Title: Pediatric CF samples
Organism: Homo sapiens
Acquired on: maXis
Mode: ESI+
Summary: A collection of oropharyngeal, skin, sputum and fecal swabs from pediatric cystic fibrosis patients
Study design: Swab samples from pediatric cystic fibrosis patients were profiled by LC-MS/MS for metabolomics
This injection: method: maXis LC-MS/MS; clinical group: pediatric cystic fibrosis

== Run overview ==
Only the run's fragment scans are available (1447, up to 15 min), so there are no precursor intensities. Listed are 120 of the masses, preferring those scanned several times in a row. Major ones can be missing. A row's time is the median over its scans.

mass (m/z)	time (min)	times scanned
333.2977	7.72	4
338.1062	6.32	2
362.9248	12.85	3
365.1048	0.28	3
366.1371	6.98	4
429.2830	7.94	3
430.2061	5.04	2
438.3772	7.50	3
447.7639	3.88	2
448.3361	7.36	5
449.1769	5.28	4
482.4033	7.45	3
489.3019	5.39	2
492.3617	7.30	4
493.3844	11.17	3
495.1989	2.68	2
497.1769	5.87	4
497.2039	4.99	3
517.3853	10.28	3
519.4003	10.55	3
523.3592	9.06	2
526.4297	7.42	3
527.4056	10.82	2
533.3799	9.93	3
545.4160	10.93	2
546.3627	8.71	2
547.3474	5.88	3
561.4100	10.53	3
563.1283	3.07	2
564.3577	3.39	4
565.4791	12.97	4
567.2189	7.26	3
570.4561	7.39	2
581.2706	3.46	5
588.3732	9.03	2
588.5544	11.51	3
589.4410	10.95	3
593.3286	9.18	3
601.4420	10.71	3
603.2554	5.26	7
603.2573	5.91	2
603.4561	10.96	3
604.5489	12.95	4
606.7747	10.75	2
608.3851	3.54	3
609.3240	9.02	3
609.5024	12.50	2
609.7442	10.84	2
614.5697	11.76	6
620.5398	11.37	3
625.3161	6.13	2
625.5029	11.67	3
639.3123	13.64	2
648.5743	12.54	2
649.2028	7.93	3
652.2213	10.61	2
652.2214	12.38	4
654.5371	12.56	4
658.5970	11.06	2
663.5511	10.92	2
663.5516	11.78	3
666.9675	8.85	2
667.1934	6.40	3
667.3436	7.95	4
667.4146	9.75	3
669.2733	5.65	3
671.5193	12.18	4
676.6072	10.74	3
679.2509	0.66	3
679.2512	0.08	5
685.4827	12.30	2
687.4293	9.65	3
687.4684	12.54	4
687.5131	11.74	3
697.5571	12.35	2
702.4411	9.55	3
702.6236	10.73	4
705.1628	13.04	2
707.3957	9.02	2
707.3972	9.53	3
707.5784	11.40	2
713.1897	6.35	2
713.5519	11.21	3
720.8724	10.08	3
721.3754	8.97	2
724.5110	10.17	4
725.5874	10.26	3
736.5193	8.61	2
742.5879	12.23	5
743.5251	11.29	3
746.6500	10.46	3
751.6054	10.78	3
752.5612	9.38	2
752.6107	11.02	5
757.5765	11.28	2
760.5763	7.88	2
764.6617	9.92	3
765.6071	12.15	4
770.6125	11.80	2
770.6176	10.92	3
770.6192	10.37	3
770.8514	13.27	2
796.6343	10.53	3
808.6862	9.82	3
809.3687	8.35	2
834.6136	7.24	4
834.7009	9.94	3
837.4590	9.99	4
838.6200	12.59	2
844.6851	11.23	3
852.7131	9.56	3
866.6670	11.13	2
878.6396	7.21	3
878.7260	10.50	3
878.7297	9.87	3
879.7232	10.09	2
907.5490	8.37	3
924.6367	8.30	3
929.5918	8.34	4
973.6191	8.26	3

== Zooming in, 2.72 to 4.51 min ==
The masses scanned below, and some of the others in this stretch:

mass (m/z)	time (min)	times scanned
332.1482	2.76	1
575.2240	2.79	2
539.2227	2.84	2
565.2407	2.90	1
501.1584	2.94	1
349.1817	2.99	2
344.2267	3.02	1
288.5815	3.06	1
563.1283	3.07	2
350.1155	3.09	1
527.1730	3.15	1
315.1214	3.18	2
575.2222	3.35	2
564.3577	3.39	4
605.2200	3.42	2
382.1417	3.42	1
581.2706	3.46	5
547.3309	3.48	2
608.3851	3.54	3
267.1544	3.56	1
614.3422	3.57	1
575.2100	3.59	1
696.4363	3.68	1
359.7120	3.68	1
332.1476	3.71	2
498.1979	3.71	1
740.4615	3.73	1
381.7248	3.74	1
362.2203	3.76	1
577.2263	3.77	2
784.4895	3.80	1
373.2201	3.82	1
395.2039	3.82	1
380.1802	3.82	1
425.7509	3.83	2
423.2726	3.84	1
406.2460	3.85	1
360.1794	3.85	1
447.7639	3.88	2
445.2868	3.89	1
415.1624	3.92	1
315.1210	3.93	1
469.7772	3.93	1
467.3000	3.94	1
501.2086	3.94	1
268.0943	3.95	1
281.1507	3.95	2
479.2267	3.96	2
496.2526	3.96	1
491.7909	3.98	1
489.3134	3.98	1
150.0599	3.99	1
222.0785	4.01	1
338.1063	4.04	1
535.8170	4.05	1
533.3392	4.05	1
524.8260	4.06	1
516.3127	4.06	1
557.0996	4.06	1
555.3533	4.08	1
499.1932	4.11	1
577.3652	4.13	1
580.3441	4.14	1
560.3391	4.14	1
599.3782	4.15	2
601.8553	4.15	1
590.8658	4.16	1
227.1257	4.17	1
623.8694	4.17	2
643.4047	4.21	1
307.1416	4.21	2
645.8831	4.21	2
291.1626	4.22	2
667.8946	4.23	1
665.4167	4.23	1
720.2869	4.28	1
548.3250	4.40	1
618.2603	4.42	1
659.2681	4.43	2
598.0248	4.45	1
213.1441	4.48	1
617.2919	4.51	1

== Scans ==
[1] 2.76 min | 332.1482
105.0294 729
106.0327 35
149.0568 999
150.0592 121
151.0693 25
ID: Ion formula C18H22NO5+; adduct and structure open. This scan alone may not settle the call. Much of the strong signal is not assigned to this ion.

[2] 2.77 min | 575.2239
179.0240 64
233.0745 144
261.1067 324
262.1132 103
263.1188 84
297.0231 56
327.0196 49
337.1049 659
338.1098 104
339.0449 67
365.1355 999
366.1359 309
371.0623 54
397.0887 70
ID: Likely formula C31H36O9 ([M+Na]+, ion C31H36NaO9+).
Peak formulas, by exact mass:
  297.0231 C12H9O9+
  339.0449 C16H12NaO7+

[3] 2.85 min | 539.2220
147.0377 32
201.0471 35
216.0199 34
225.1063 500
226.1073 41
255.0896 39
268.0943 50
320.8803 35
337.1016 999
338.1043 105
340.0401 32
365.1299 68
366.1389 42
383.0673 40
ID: Ion formula probably C28H36NaO9+. This scan alone may not settle the call.

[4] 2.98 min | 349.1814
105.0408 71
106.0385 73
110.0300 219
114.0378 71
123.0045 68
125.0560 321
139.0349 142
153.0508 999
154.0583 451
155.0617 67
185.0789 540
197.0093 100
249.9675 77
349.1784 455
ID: [M+Na]+ of C14H30O8; a weak lead is heptaethylene glycol, OCCOCCOCCOCCOCCOCCOCCO or something close to it. Another ion of the same compound would help confirm this.
Peak formulas, by exact mass:
  125.0560 C5H10NaO2+
  185.0789 C7H14NaO4+
  349.1784 precursor

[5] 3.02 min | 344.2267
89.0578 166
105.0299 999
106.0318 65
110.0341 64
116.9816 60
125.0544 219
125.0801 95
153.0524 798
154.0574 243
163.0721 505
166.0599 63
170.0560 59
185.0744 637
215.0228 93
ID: Elutes with scan 4, and the two masses fit one molecule, C14H30O8, as [M+Na]+ there and [M+NH4]+ here. So this ion is probably C14H34NO8+.

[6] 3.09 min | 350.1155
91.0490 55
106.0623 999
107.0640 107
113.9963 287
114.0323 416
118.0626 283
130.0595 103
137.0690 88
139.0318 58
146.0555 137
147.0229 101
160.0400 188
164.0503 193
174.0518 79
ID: [M+H]+ of C16H19N3O4S; a weak lead is Ampicillin, CC1(C)SC2C(NC(=O)C(N)c3ccccc3)C(=O)N2C1C(=O)O or something close to it.
Candidates for C16H19N3O4S [M+H]+, with the chance of each:
  Ampicillin, CC1(C)SC2C(NC(=O)C(N)c3ccccc3)C(=O)N2C1C(=O)O 38%
  not listed 62%
Peak formulas, by exact mass:
  91.0490 C2H7N2O2+
  139.0318 C6H7N2S+
  146.0555 C4H8N3O3+

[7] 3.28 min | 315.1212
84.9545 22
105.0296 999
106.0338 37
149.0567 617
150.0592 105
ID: Ion formula C18H19O5+; adduct and structure open. This scan alone may not settle the call. Much of the strong signal is not assigned to this ion.

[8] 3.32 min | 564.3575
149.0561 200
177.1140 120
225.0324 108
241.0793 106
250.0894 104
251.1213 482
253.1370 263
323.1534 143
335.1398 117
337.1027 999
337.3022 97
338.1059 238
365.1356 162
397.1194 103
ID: Ion formula probably C24H54NO13+. This scan alone may not settle the call. Much of the strong signal is not assigned to this ion.

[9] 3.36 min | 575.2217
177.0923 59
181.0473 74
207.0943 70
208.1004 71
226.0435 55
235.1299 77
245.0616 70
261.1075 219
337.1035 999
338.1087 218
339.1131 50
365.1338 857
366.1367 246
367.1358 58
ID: Likely formula C31H36O9 ([M+Na]+, ion C31H36NaO9+).
Peak formulas, by exact mass:
  181.0473 C7H10NaO4+
  235.1299 C12H20NaO3+
  245.0616 C8H14NaO7+
  337.1035 C18H18NaO5+
  365.1338 C20H22NaO5+

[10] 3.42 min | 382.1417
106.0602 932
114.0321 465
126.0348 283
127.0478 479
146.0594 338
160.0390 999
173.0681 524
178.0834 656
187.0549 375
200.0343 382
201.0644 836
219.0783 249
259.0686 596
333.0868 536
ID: Ion formula probably C17H24N3O5S+. This scan alone may not settle the call.
Peak formulas, by exact mass:
  146.0594 C9H8NO+
  160.0390 C9H6NO2+
  200.0343 C11H6NO3+
  201.0644 C11H9N2O2+

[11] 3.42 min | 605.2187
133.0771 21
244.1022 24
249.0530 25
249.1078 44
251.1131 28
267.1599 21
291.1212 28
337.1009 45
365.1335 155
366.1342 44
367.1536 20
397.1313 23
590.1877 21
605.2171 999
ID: [M+Na]+ of C28H38O13; a weak lead is Lyoniresinol 9'-glucoside, COc1cc(C2c3c(cc(OC)c(O)c3OC)CC(CO)C2COC2OC(CO)C(O)C(O)C2O)cc(OC)c1O or something close to it. This scan alone may not settle the call.
Peak formulas, by exact mass:
  249.0530 C16H9O3+
  249.1078 C12H18NaO4+
  251.1131 C10H19O7+
  291.1212 C16H19O5+
  365.1335 C20H22NaO5+
  367.1536 C22H23O5+
  605.2171 precursor

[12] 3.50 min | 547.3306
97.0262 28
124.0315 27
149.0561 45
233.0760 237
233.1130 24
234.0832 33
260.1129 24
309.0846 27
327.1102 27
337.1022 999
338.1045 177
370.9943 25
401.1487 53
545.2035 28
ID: Ion formula probably C24H51O13+. Another ion of the same compound would help confirm this. Much of the strong signal is not assigned to this ion.

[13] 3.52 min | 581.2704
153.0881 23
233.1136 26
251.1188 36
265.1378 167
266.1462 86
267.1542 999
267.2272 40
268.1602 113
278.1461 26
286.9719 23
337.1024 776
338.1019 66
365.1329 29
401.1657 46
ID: Ion formula probably C31H42NaO9+. This scan alone may not settle the call.

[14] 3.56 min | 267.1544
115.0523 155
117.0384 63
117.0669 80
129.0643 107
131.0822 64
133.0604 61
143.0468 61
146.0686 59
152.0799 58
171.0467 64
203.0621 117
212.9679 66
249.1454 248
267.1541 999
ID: Not annotated.

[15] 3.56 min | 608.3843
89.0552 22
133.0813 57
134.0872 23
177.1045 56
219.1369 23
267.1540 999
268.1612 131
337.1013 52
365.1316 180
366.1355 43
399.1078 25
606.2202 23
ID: Ion formula probably C26H58NO14+. This scan alone may not settle the call. Much of the strong signal is not assigned to this ion.

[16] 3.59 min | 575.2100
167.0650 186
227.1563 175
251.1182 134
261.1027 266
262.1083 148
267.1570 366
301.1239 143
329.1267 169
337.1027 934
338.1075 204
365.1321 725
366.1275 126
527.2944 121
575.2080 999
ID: Ion formula probably C27H36NaO12+. This scan alone may not settle the call.

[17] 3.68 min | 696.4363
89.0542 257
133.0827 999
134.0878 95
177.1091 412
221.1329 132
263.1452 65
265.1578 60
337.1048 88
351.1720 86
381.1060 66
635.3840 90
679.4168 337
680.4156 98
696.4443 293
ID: Ion formula probably C30H66NO16+. Much of the strong signal is not assigned to this ion.

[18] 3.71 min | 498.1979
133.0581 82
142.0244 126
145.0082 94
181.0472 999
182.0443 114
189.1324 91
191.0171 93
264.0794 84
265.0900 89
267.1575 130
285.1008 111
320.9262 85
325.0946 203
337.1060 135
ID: Ion formula probably C23H32NO11+. This scan alone may not settle the call. Much of the strong signal is not assigned to this ion.

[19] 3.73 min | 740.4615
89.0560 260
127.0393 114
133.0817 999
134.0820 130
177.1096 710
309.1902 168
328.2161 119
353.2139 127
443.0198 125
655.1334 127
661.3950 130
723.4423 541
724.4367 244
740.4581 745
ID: Ion formula probably C32H70NO17+.

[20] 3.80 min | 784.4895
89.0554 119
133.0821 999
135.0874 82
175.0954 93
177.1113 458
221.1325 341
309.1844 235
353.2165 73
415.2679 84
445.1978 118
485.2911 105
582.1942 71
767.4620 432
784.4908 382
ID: Ion formula probably C34H74NO18+.
Peak formulas, by exact mass:
  175.0954 C8H15O4+
  177.1113 C8H17O4+
  221.1325 C17H17+
  309.1844 C21H25O2+
  353.2165 C16H33O8+
  415.2679 C22H39O7+
  767.4620 C34H71O18+
  784.4908 precursor

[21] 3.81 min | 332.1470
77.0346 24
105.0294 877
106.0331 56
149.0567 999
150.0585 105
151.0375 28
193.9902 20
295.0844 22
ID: Ion formula probably C18H22NO5+. This scan alone may not settle the call. Much of the strong signal is not assigned to this ion.

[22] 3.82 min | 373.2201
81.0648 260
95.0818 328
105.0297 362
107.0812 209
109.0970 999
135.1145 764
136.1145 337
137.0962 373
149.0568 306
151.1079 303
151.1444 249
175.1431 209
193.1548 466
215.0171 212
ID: Ion formula C19H33O7+; adduct and structure open. This scan alone may not settle the call. Much of the strong signal is not assigned to this ion.

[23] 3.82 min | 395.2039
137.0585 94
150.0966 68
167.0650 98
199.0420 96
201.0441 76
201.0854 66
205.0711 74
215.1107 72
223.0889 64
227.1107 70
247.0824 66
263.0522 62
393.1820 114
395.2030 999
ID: Ion formula probably C19H32NaO7+. Another ion of the same compound would help confirm this.

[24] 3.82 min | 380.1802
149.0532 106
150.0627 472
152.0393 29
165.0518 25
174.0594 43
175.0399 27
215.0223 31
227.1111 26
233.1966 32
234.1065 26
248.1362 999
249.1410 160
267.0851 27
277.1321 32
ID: Tentatively CCCCCC(=O)Cc1cnc2ccn(C3OC(CO)C(O)C3O)c(=O)n12 (C18H25N3O6, [M+H]+). This scan alone may not settle the call.
Candidates for C18H25N3O6 [M+H]+, with the chance of each:
  CCCCCC(=O)Cc1cnc2ccn(C3OC(CO)C(O)C3O)c(=O)n12 54%
  not listed 46%

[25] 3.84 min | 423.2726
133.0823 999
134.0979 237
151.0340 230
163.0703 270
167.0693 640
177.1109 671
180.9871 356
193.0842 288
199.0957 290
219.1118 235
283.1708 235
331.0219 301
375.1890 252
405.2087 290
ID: Ion formula probably C24H39O6+. This scan alone may not settle the call. Much of the strong signal is not assigned to this ion.

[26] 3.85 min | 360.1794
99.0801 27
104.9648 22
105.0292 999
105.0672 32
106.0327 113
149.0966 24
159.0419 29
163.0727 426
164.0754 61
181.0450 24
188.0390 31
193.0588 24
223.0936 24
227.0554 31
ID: Ion formula C20H26NO5+; adduct and structure open. This scan alone may not settle the call. Much of the strong signal is not assigned to this ion.

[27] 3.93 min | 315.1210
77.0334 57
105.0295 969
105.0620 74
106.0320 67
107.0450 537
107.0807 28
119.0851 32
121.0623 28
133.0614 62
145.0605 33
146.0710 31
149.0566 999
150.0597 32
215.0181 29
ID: Ion formula C18H19O5+; adduct and structure open. This scan alone may not settle the call. Much of the strong signal is not assigned to this ion.

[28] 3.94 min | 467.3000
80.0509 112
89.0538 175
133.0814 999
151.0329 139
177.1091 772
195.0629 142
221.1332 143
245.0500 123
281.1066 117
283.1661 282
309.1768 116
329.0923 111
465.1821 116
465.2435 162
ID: Ion formula probably C26H43O7+. This scan alone may not settle the call. Much of the strong signal is not assigned to this ion.

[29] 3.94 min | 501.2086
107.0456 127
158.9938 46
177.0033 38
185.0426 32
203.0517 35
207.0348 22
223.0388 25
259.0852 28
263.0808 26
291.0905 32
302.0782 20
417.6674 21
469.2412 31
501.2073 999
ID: Ion formula probably C25H34NaO9+. This scan alone may not settle the call.

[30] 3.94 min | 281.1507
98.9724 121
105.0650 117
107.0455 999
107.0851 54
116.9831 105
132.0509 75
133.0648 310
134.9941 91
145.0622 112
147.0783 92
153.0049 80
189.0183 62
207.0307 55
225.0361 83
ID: Ion formula probably C17H22NaO2+. This scan alone may not settle the call.
Peak formulas, by exact mass:
  107.0455 C5H8NaO+
  107.0851 C8H11+
  133.0648 C9H9O+
  145.0622 C8H10NaO+
  147.0783 C8H12NaO+

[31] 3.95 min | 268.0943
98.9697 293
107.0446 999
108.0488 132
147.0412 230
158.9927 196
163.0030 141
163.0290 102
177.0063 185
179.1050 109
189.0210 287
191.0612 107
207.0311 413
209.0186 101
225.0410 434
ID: Ion formula probably C16H14NO3+. This scan alone may not settle the call. Much of the strong signal is not assigned to this ion.

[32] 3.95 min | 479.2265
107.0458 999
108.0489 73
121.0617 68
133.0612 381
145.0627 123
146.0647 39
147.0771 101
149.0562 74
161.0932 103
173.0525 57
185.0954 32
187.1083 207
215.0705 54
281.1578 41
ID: Ion formula C25H35O9+; adduct and structure open. This scan alone may not settle the call. Much of the strong signal is not assigned to this ion.

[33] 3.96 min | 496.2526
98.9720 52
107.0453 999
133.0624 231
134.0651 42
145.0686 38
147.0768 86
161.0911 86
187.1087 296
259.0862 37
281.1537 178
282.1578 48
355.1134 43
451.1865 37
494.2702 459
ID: Ion formula C25H38NO9+; adduct and structure open. This scan alone may not settle the call. Much of the strong signal is not assigned to this ion.

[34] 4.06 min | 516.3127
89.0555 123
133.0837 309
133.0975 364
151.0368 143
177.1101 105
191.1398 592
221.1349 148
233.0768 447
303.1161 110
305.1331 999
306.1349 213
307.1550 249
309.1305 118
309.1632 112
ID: Unassigned.

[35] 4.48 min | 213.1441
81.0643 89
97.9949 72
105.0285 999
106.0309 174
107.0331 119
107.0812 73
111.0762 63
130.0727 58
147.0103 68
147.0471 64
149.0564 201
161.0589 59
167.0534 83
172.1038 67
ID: Small ions: 107.0812 C3H11N2O2+.

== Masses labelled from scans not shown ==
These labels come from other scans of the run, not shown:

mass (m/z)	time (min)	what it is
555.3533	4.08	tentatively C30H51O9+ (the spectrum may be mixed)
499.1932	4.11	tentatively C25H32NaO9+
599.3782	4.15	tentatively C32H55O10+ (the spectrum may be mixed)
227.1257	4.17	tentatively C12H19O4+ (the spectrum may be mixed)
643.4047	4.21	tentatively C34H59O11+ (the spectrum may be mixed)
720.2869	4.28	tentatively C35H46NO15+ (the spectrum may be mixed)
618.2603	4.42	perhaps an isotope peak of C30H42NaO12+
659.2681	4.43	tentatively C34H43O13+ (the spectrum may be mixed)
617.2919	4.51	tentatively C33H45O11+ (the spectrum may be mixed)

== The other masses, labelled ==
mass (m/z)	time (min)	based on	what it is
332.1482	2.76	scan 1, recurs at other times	probably C18H22NO5+ (the spectrum may be mixed) (perhaps background, or a peak's tail)
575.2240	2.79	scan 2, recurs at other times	probably C31H36O9 [M+Na]+ (perhaps background, or a peak's tail)
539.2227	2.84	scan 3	tentatively C28H36NaO9+
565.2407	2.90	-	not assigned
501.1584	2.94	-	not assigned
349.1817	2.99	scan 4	tentatively heptaethylene glycol or an isomer, C14H30O8 [M+Na]+, usually a lab contaminant
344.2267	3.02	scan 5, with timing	probably [M+NH4]+ of the molecule that gives 349.1817 (tentatively heptaethylene glycol or an isomer), usually a lab contaminant
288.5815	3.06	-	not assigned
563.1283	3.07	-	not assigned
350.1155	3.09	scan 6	tentatively Ampicillin or an isomer, C16H19N3O4S [M+H]+
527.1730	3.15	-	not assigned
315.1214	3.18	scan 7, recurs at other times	probably C18H19O5+ (the spectrum may be mixed) (perhaps background, or a peak's tail)
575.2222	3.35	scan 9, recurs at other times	probably C31H36O9 [M+Na]+ (perhaps background, or a peak's tail)
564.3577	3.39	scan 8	tentatively C24H54NO13+ (the spectrum may be mixed)
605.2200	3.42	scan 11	tentatively Lyoniresinol 9'-glucoside or an isomer, C28H38O13 [M+Na]+
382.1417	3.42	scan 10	tentatively C17H24N3O5S+
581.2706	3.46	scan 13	tentatively C31H42NaO9+
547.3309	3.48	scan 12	tentatively C24H51O13+ (the spectrum may be mixed)
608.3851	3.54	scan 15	tentatively C26H58NO14+ (the spectrum may be mixed)
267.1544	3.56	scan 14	not assigned
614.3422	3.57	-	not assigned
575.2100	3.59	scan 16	tentatively C27H36NaO12+
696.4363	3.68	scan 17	tentatively C30H66NO16+ (the spectrum may be mixed)
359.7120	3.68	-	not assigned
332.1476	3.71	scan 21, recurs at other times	tentatively C18H22NO5+ (the spectrum may be mixed) (perhaps background, or a peak's tail)
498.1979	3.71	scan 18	tentatively C23H32NO11+ (the spectrum may be mixed)
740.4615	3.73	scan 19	tentatively C32H70NO17+
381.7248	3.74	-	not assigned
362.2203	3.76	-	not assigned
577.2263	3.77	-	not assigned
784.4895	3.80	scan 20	tentatively C34H74NO18+
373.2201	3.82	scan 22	probably C19H33O7+ (the spectrum may be mixed)
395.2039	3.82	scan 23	tentatively C19H32NaO7+
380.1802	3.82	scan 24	tentatively CCCCCC(=O)Cc1cnc2ccn(C3OC(CO)C(O)C3O)c(=O)n12, C18H25N3O6 [M+H]+
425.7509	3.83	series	probably an ethoxylated polymer, one of a series 44.026 Da apart in neutral mass
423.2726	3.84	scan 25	tentatively C24H39O6+ (the spectrum may be mixed)
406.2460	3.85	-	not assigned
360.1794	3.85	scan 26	probably C20H26NO5+ (the spectrum may be mixed)
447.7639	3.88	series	probably an ethoxylated polymer, one of a series 44.026 Da apart in neutral mass
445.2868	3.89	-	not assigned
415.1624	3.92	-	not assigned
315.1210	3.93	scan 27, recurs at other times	probably C18H19O5+ (the spectrum may be mixed) (perhaps background, or a peak's tail)
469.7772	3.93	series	probably an ethoxylated polymer, one of a series 44.026 Da apart in neutral mass
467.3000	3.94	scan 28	tentatively C26H43O7+ (the spectrum may be mixed)
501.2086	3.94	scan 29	tentatively C25H34NaO9+
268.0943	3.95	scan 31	tentatively C16H14NO3+ (the spectrum may be mixed)
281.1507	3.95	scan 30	tentatively C17H22NaO2+
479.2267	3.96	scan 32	probably C25H35O9+ (the spectrum may be mixed)
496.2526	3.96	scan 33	probably C25H38NO9+ (the spectrum may be mixed)
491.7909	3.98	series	probably an ethoxylated polymer, one of a series 44.026 Da apart in neutral mass
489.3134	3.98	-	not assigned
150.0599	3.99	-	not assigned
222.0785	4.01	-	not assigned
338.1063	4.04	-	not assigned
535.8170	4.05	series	probably an ethoxylated polymer, one of a series 44.026 Da apart in neutral mass
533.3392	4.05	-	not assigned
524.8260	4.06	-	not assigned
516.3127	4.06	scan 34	not assigned
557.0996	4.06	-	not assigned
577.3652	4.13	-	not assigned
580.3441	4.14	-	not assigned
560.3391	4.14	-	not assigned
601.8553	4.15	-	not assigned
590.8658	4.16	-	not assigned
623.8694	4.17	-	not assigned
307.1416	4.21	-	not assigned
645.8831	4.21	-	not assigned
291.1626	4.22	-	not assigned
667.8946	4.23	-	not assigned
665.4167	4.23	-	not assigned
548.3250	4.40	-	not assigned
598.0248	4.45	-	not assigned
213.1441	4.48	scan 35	not assigned

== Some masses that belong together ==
- At 2.99 min, 2 masses probably come from one molecule, tentatively heptaethylene glycol or an isomer (C14H30O8), usually a lab contaminant: 349.1817 [M+Na]+ and 344.2267 [M+NH4]+.